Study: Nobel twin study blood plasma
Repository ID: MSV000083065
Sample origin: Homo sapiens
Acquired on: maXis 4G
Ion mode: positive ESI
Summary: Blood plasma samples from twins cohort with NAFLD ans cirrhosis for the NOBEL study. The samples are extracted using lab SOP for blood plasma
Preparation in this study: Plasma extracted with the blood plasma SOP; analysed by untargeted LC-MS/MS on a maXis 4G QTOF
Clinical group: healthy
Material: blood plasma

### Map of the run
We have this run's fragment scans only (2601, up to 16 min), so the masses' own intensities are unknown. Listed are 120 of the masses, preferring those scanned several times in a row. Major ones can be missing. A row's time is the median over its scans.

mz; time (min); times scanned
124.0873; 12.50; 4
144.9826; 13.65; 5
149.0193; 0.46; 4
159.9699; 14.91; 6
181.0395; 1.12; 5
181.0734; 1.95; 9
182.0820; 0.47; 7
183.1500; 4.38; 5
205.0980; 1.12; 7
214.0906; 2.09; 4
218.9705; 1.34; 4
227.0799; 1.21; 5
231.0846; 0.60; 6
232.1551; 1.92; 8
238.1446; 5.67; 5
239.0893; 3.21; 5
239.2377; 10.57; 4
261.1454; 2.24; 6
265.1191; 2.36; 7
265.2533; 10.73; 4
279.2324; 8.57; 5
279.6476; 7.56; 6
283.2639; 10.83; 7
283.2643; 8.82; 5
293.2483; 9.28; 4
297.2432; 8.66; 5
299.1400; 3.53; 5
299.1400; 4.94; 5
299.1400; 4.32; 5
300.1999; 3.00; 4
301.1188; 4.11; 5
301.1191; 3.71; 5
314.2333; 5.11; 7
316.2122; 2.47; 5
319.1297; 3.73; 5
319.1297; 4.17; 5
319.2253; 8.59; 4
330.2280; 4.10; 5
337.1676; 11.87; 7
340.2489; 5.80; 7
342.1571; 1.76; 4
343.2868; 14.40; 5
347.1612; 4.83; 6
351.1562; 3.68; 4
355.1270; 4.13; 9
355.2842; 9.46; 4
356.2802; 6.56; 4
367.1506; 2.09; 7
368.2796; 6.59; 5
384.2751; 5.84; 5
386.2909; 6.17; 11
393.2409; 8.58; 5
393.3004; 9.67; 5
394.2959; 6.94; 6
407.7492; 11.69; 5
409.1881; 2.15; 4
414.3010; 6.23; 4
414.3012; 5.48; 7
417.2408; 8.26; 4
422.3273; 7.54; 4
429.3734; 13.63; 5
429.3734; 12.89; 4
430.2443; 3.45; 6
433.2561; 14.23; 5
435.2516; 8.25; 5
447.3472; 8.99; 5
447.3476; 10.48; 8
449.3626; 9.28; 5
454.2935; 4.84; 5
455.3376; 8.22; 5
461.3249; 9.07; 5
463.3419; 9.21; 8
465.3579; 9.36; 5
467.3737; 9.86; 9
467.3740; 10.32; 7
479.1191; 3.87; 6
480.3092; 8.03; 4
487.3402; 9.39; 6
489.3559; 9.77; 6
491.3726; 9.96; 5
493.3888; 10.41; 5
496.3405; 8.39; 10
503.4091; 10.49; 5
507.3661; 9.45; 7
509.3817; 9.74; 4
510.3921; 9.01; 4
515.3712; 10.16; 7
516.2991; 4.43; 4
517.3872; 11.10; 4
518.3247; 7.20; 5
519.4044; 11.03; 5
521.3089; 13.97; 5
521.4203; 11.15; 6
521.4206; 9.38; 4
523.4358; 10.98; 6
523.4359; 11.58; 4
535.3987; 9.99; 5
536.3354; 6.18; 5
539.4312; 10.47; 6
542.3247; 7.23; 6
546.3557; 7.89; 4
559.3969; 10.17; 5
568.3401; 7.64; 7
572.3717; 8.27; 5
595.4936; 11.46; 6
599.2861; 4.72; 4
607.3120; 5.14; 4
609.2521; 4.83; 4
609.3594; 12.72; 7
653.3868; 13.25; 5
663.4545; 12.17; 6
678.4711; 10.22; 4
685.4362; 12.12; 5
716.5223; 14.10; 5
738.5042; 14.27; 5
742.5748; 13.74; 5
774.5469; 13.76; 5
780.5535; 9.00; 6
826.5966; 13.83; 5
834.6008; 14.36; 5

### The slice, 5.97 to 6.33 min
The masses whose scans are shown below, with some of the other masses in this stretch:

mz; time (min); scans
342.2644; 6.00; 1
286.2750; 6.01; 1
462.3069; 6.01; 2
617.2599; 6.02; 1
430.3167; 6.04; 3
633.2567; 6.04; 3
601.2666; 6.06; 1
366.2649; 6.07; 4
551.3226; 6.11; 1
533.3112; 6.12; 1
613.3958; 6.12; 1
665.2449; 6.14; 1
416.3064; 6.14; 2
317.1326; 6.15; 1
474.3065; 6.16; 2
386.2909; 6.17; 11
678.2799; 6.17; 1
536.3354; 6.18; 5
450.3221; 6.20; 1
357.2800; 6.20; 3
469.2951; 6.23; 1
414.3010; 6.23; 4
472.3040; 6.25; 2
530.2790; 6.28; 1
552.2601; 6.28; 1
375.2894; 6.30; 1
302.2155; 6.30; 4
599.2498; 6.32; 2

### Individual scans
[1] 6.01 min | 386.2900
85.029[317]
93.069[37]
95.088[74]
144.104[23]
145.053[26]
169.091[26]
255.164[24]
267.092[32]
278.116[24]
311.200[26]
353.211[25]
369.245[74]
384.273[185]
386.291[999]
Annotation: Best ion formula, uncertain: C21H40NO5+.

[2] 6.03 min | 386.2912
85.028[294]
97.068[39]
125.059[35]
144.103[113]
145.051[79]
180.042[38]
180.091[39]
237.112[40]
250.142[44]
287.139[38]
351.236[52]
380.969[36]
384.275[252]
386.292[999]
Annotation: Level 3: CAR 14:1;O | C21H39NO5 | [M+H]+.
Annotated peaks:
  m/z 85.028 C4H5O2+
  m/z 144.103 C7H14NO2+
  m/z 386.292 precursor

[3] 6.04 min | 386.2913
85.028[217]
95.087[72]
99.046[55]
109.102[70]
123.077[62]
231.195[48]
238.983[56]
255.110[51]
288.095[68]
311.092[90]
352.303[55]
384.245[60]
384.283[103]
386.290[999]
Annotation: Best ion formula, uncertain: C21H40NO5+.

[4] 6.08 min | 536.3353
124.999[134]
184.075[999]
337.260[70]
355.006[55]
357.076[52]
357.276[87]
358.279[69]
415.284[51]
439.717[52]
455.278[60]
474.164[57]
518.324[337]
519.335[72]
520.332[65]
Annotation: A weak lead: PC 18:1, C26H50NO8P, [M+H]+. Confidence 0.66.
Annotated peaks:
  m/z 184.075 C12H10NO+
  m/z 415.284 C19H44O7P+
  m/z 455.278 C21H44O8P+
  m/z 518.324 C26H49NO7P+

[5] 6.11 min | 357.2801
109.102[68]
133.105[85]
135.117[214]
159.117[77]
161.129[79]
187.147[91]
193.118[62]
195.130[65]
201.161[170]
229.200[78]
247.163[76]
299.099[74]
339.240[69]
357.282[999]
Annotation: Best ion formula, uncertain: C24H37O2+.

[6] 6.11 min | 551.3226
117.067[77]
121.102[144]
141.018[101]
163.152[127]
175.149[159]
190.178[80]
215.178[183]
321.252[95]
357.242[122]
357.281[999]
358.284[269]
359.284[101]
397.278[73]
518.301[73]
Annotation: Best ion formula, uncertain: C30H47O9+. Another ion of the same compound would help confirm this. Confidence 0.84.
Annotated peaks:
  m/z 121.102 C9H13+
  m/z 175.149 C13H19+
  m/z 357.242 C23H33O3+
  m/z 357.281 C24H37O2+

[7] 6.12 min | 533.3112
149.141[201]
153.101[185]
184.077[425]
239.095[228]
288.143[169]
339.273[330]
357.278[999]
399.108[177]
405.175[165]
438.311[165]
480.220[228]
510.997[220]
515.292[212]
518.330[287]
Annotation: Losses from the precursor: C6H8O6 to 357.278. Small ions: 149.141 C5H17N4O+. Formula: undetermined. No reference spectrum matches.

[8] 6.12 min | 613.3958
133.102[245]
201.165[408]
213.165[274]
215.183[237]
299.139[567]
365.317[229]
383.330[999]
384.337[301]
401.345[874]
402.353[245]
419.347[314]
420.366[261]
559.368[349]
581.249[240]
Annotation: Ion C33H57O10+, likely [M+H]+ of C33H56O10; structure open.

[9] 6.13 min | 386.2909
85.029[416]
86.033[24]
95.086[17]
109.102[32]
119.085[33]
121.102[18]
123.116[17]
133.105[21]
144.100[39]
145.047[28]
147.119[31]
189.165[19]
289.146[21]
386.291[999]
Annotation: Composition C21H40NO5+; not identified further. Confidence 0.94. Class: Fatty Acyls.
Annotated peaks:
  m/z 85.029 C4H5O2+
  m/z 95.086 C7H11+
  m/z 109.102 C8H13+
  m/z 119.085 C9H11+
  m/z 121.102 C9H13+
  m/z 189.165 C14H21+
  m/z 386.291 precursor

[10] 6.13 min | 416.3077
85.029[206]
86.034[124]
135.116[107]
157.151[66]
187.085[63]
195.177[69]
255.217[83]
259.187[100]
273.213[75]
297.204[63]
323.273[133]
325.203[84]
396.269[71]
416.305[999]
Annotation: Small ions: 85.029 C4H5O2+. Formula: undetermined. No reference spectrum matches.

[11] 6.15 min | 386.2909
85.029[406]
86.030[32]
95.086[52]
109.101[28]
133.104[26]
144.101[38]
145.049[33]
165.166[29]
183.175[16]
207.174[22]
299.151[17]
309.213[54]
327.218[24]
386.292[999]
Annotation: Composition C21H40NO5+; not identified further. Confidence 1.00.
Annotated peaks:
  m/z 85.029 C4H5O2+
  m/z 95.086 C7H11+
  m/z 109.101 C8H13+
  m/z 145.049 C6H9O4+
  m/z 183.175 C12H23O+
  m/z 327.218 C18H31O5+
  m/z 386.292 precursor

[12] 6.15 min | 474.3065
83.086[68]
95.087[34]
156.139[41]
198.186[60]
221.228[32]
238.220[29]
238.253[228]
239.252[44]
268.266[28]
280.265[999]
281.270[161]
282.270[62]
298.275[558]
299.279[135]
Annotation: Best ion formula, uncertain: C24H44NO8+. Confidence 0.67.
Annotated peaks:
  m/z 83.086 C6H11+
  m/z 156.139 C9H18NO+
  m/z 198.186 C12H24NO+
  m/z 238.253 C16H32N+
  m/z 280.265 C18H34NO+
  m/z 298.275 C18H36NO2+

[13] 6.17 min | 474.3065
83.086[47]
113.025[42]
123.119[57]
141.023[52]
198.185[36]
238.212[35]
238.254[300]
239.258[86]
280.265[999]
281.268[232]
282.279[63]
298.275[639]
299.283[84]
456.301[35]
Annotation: Best ion formula, uncertain: C24H44NO8+. Confidence 0.67.
Annotated peaks:
  m/z 83.086 C6H11+
  m/z 238.254 C16H32N+
  m/z 280.265 C18H34NO+
  m/z 282.279 C18H36NO+
  m/z 298.275 C18H36NO2+

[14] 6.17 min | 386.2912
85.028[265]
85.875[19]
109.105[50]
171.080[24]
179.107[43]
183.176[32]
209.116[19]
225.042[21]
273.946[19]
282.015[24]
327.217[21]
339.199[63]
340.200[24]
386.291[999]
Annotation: Composition C21H40NO5+; not identified further. Confidence 0.98.
Annotated peaks:
  m/z 85.028 C4H5O2+
  m/z 179.107 C11H15O2+
  m/z 183.176 C12H23O+
  m/z 327.217 C18H31O5+
  m/z 386.291 precursor

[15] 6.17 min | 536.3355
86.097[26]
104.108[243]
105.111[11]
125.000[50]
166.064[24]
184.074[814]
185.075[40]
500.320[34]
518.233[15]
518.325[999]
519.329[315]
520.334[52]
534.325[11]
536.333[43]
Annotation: Ion C26H51NO8P+, likely [M+H]+ of C26H50NO8P; structure open. Confidence 0.81.
Annotated peaks:
  m/z 104.108 C5H14NO+
  m/z 125.000 C2H6O4P+
  m/z 184.074 C5H15NO4P+
  m/z 518.325 C26H49NO7P+
  m/z 536.333 precursor

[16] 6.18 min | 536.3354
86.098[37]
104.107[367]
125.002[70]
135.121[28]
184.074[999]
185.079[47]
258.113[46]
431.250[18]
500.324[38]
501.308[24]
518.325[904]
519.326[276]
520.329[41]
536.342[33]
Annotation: Ion C26H51NO8P+, likely [M+H]+ of C26H50NO8P; structure open. Confidence 0.81. Class: Glycerophospholipids.
Annotated peaks:
  m/z 104.107 C5H14NO+
  m/z 184.074 C5H15NO4P+
  m/z 518.325 C26H49NO7P+
  m/z 536.342 precursor

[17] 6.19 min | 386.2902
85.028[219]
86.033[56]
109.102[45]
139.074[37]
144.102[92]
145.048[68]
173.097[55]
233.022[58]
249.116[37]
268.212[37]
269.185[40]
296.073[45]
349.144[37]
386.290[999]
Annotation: Fragments are those of a acylcarnitine. Mass fits CAR 14:1;O, C21H39NO5, as [M+H]+.
Annotated peaks:
  m/z 85.028 C4H5O2+
  m/z 109.102 C8H13+
  m/z 144.102 C7H14NO2+
  m/z 173.097 C12H13O+
  m/z 386.290 precursor

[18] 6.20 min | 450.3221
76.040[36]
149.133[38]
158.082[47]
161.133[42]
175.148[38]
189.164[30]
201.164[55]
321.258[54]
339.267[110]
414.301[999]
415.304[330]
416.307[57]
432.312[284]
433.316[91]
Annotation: Glycoursodeoxycholic acid, C26H43NO5, [M+H]+, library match (level 2). SMILES C12CCC3(C)C(C(C)CCC(=O)NCC(=O)O)CCC3C1C(O)CC1CC(O)CCC12C. (Lipids and lipid-like molecules > Steroids and steroid derivatives).
Annotated peaks:
  m/z 158.082 C7H12NO3+ (piece *C(C)CCC(=O)NCC(=O)O)
  m/z 161.133 C12H17+
  m/z 175.148 C13H19+
  m/z 189.164 C14H21+
  m/z 201.164 C15H21+
  m/z 321.258 C24H33+
  m/z 414.301 C26H40NO3+
  m/z 432.312 C26H42NO4+

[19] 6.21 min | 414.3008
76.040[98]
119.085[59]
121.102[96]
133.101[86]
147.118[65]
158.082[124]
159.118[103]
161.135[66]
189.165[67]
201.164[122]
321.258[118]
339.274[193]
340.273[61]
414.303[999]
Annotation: Appears at about the same time as scan 18, and together they fit one molecule, C26H43NO5, as [M+H]+ there and [M+H-2H2O]+ here. The ion is then C26H40NO3+.
Annotated peaks:
  m/z 76.040 C2H6NO2+
  m/z 119.085 C9H11+
  m/z 121.102 C9H13+
  m/z 133.101 C10H13+
  m/z 147.118 C11H15+
  m/z 158.082 C7H12NO3+
  m/z 159.118 C12H15+
  m/z 189.165 C14H21+
  m/z 201.164 C15H21+
  m/z 321.258 C24H33+
  m/z 414.303 precursor

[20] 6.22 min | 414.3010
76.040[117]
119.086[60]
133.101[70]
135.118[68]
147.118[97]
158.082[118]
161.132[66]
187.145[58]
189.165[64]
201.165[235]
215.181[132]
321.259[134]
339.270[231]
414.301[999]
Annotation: Comes out with scan 18, and the two masses fit one molecule, C26H43NO5, as [M+H]+ there and [M+H-2H2O]+ here. The ion is then C26H40NO3+.
Annotated peaks:
  m/z 76.040 C2H6NO2+
  m/z 119.086 C9H11+
  m/z 135.118 C10H15+
  m/z 147.118 C11H15+
  m/z 158.082 C7H12NO3+
  m/z 161.132 C12H17+
  m/z 189.165 C14H21+
  m/z 201.165 C15H21+
  m/z 215.181 C16H23+
  m/z 321.259 C24H33+
  m/z 339.270 C24H35O+
  m/z 414.301 precursor

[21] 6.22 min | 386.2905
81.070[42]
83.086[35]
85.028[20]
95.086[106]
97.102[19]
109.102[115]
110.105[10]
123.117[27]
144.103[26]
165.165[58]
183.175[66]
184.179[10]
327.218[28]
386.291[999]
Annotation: Ion C21H40NO5+, likely [M+H]+ of C21H39NO5; structure open. Confidence 0.85.
Annotated peaks:
  m/z 81.070 C6H9+
  m/z 83.086 C6H11+
  m/z 85.028 C4H5O2+
  m/z 95.086 C7H11+
  m/z 97.102 C7H13+
  m/z 109.102 C8H13+
  m/z 123.117 C9H15+
  m/z 144.103 C7H14NO2+
  m/z 165.165 C12H21+
  m/z 183.175 C12H23O+
  m/z 327.218 C18H31O5+
  m/z 386.291 precursor

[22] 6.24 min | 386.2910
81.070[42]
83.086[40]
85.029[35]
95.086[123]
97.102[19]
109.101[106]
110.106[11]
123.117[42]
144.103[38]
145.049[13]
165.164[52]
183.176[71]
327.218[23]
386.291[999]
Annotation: Ion C21H40NO5+, likely [M+H]+ of C21H39NO5; structure open. Confidence 0.85.
Annotated peaks:
  m/z 81.070 C6H9+
  m/z 83.086 C6H11+
  m/z 85.029 C4H5O2+
  m/z 95.086 C7H11+
  m/z 97.102 C7H13+
  m/z 109.101 C8H13+
  m/z 123.117 C9H15+
  m/z 144.103 C7H14NO2+
  m/z 165.164 C12H21+
  m/z 183.176 C12H23O+
  m/z 327.218 C18H31O5+
  m/z 386.291 precursor

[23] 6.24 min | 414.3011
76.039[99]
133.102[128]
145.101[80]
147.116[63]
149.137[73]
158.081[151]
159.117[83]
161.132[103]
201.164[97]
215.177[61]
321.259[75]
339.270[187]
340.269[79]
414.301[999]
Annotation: Comes out with scan 18, and together they fit one molecule, C26H43NO5, as [M+H]+ there and [M+H-2H2O]+ here. That would make the ion C26H40NO3+.
Annotated peaks:
  m/z 76.039 C2H6NO2+
  m/z 133.102 C10H13+
  m/z 145.101 C11H13+
  m/z 147.116 C11H15+
  m/z 158.081 C7H12NO3+
  m/z 159.117 C12H15+
  m/z 161.132 C12H17+
  m/z 201.164 C15H21+
  m/z 321.259 C24H33+
  m/z 339.270 C24H35O+
  m/z 414.301 precursor

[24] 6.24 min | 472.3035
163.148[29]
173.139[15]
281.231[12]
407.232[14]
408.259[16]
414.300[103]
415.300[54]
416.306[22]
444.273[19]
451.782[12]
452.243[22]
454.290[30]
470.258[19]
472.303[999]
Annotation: Comes out with scan 18, and together they fit one molecule, C26H43NO5, as [M+H]+ there and [M+Na]+ here. That would make the ion C26H43NNaO5+.

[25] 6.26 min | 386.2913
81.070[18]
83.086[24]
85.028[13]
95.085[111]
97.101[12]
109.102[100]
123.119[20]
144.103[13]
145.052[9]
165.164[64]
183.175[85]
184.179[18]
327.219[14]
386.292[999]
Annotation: Ion C21H40NO5+, likely [M+H]+ of C21H39NO5; structure open. Confidence 0.85.
Annotated peaks:
  m/z 81.070 C6H9+
  m/z 83.086 C6H11+
  m/z 85.028 C4H5O2+
  m/z 95.085 C7H11+
  m/z 97.101 C7H13+
  m/z 109.102 C8H13+
  m/z 144.103 C7H14NO2+
  m/z 165.164 C12H21+
  m/z 183.175 C12H23O+
  m/z 327.219 C18H31O5+
  m/z 386.292 precursor

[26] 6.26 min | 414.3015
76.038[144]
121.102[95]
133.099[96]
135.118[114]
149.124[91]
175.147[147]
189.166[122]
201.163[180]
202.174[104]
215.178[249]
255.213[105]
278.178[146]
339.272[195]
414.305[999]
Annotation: Appears at about the same time as scan 18, and together they fit one molecule, C26H43NO5, as [M+H]+ there and [M+H-2H2O]+ here. That would make the ion C26H40NO3+.

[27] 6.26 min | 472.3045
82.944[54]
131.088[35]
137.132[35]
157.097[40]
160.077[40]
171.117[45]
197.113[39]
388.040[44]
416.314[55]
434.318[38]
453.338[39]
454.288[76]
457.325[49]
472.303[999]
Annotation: Comes out with scan 18, and the two masses fit one molecule, C26H43NO5, as [M+H]+ there and [M+Na]+ here. The ion is then C26H43NNaO5+.

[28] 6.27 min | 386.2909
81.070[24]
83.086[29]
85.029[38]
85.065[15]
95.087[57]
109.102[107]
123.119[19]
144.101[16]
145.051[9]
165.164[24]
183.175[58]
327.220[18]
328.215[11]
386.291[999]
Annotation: Composition C21H40NO5+; not identified further. Confidence 1.00.
Annotated peaks:
  m/z 81.070 C6H9+
  m/z 83.086 C6H11+
  m/z 85.029 C4H5O2+
  m/z 85.065 C5H9O+
  m/z 95.087 C7H11+
  m/z 109.102 C8H13+
  m/z 145.051 C6H9O4+
  m/z 165.164 C12H21+
  m/z 183.175 C12H23O+
  m/z 327.220 C18H31O5+
  m/z 386.291 precursor

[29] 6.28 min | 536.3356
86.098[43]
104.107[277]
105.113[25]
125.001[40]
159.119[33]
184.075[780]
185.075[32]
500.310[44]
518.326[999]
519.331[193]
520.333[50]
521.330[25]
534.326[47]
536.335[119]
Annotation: Ion C26H51NO8P+, likely [M+H]+ of C26H50NO8P; structure open. Confidence 0.80. Class: Glycerophospholipids.
Annotated peaks:
  m/z 104.107 C5H14NO+
  m/z 184.075 C5H15NO4P+
  m/z 518.326 C26H49NO7P+
  m/z 536.335 precursor

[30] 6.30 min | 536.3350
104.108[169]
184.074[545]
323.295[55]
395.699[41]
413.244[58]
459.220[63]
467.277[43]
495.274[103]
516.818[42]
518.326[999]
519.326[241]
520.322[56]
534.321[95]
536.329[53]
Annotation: Ion C26H51NO8P+, likely [M+H]+ of C26H50NO8P; structure open. Confidence 0.74. Class: Glycerophospholipids.
Annotated peaks:
  m/z 104.108 C5H14NO+
  m/z 184.074 C5H15NO4P+
  m/z 323.295 C21H39O2+
  m/z 467.277 C22H44O8P+
  m/z 518.326 C26H49NO7P+

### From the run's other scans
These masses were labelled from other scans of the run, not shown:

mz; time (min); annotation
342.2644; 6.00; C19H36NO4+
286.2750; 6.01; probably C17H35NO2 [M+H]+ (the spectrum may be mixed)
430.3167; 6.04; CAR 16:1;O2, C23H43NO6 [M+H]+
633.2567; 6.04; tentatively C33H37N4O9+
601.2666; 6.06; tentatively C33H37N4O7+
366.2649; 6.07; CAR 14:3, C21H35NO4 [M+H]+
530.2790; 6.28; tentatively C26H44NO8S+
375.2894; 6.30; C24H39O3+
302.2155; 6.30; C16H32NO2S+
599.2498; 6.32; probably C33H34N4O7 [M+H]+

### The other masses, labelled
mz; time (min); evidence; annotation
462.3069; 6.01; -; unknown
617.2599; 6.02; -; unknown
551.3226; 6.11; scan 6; tentatively C30H47O9+
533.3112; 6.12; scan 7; unknown
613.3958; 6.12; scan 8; probably C33H56O10 [M+H]+
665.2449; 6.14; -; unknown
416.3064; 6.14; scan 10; unknown
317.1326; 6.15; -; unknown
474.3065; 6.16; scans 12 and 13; tentatively C24H44NO8+
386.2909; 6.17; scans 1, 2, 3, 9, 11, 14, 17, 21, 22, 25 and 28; CAR 14:1;O, C21H39NO5 [M+H]+
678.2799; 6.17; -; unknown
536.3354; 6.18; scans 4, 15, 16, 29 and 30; tentatively PC 18:1, C26H50NO8P [M+H]+
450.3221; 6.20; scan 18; putatively Glycoursodeoxycholic acid, C26H43NO5 [M+H]+
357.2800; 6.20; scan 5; tentatively C24H37O2+
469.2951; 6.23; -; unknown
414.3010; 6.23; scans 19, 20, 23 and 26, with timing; probably [M+H-2H2O]+ of the molecule that gives 450.3221 (putatively Glycoursodeoxycholic acid)
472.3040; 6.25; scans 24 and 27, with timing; probably [M+Na]+ of the molecule that gives 450.3221 (putatively Glycoursodeoxycholic acid)
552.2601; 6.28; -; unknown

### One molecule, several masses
- At 6.20 min, 3 masses probably come from one molecule, putatively Glycoursodeoxycholic acid (C26H43NO5): 450.3221 [M+H]+, 472.3040 [M+Na]+ and 414.3010 [M+H-2H2O]+.